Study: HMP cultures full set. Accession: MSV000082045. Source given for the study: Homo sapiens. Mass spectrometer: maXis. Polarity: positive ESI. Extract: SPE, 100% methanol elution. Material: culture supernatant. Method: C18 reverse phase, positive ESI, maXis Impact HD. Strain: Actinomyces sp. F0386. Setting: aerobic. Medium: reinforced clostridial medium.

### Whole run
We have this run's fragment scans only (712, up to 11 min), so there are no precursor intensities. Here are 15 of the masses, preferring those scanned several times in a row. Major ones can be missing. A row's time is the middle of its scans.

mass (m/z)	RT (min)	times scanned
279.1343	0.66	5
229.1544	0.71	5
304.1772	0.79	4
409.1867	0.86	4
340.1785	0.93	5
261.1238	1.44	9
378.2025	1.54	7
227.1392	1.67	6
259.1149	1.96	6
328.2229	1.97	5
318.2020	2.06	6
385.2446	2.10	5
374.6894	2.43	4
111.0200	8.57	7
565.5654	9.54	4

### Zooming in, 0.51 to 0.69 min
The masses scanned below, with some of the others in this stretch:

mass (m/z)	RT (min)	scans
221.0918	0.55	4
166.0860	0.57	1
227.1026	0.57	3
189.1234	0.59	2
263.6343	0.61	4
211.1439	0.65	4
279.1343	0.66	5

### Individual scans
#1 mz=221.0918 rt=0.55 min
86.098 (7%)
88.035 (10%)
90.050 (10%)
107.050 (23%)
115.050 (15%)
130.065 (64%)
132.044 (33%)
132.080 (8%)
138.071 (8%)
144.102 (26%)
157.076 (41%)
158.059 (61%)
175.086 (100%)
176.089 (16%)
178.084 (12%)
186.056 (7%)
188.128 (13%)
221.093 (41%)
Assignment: Ion C11H13N2O3+, likely [M+H]+ of C11H12N2O3; structure open. Estimated probability 0.92.
Structure candidates for C11H12N2O3 [M+H]+, most likely first: Oxindolylalanine, NC(CC1C(=O)Nc2ccccc21)C(=O)O: 52%; 2-(3-amino-2-oxo-3,4-dihydro-1H-quinolin-4-yl)acetic acid, NC1C(=O)Nc2ccccc2C1CC(=O)O: 4%; other: 44%
Peak formulas, by exact mass: 107.050 C7H7O+ loss of C4H6N2O2; 115.050 C4H7N2O2+ loss of C7H6O; 130.065 C9H8N+ loss of C2H5NO3; 132.044 C8H6NO+ loss of C3H7NO2; 132.080 C9H10N+ loss of C2H3NO3; 157.076 C10H9N2+ loss of CH2O2 + H2O; 158.059 C10H8NO+ loss of CH5NO2; 175.086 C10H11N2O+ loss of CH2O2; 221.093 C11H13N2O3+ precursor

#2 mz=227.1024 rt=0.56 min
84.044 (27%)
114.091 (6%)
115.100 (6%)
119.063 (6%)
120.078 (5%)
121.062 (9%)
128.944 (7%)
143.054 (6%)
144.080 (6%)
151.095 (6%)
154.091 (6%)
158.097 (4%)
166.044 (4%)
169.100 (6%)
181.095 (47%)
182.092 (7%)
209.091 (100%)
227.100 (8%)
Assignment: Composition C10H15N2O4+; not identified further. Estimated probability 0.99.
Peak formulas, by exact mass: 84.044 C4H6NO+ loss of C6H9NO3; 114.091 C6H12NO+ loss of C4H3NO3; 181.095 C9H13N2O2+ loss of CH2O2; 209.091 C10H13N2O3+ loss of H2O; 227.100 C10H15N2O4+ precursor

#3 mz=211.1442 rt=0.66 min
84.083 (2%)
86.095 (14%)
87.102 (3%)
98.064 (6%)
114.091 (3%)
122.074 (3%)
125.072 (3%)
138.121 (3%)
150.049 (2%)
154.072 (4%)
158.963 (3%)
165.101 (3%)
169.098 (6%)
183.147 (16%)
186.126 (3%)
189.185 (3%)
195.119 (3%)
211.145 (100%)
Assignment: Composition C11H19N2O2+; not identified further. Estimated probability 0.98. Likely class: Carboxylic acids and derivatives.
Structure candidates for C11H18N2O2 [M+H]+, most likely first: Cyclo(proline-leucine), CC(C)CC1NC(=O)C2CCCN2C1=O: 10%; other: 90%
Peak formulas, by exact mass: 86.095 C5H12N+ loss of C6H7NO2; 114.091 C6H12NO+ loss of C5H7NO; 154.072 C7H10N2O2+•; 165.101 C9H13N2O+ loss of C2H6O; 169.098 C8H13N2O2+ loss of C3H6; 183.147 C10H19N2O+ loss of CO; 211.145 C11H19N2O2+ precursor

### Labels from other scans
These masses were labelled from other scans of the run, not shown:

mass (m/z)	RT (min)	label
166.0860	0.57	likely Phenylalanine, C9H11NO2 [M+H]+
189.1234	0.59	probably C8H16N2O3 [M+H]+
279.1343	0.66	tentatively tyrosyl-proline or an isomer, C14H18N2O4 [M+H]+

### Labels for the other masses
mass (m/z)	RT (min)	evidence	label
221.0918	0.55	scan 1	probably C11H12N2O3 [M+H]+
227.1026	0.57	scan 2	C10H15N2O4+
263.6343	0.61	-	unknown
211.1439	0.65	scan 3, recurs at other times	C11H19N2O2+ (perhaps background, or a peak's tail)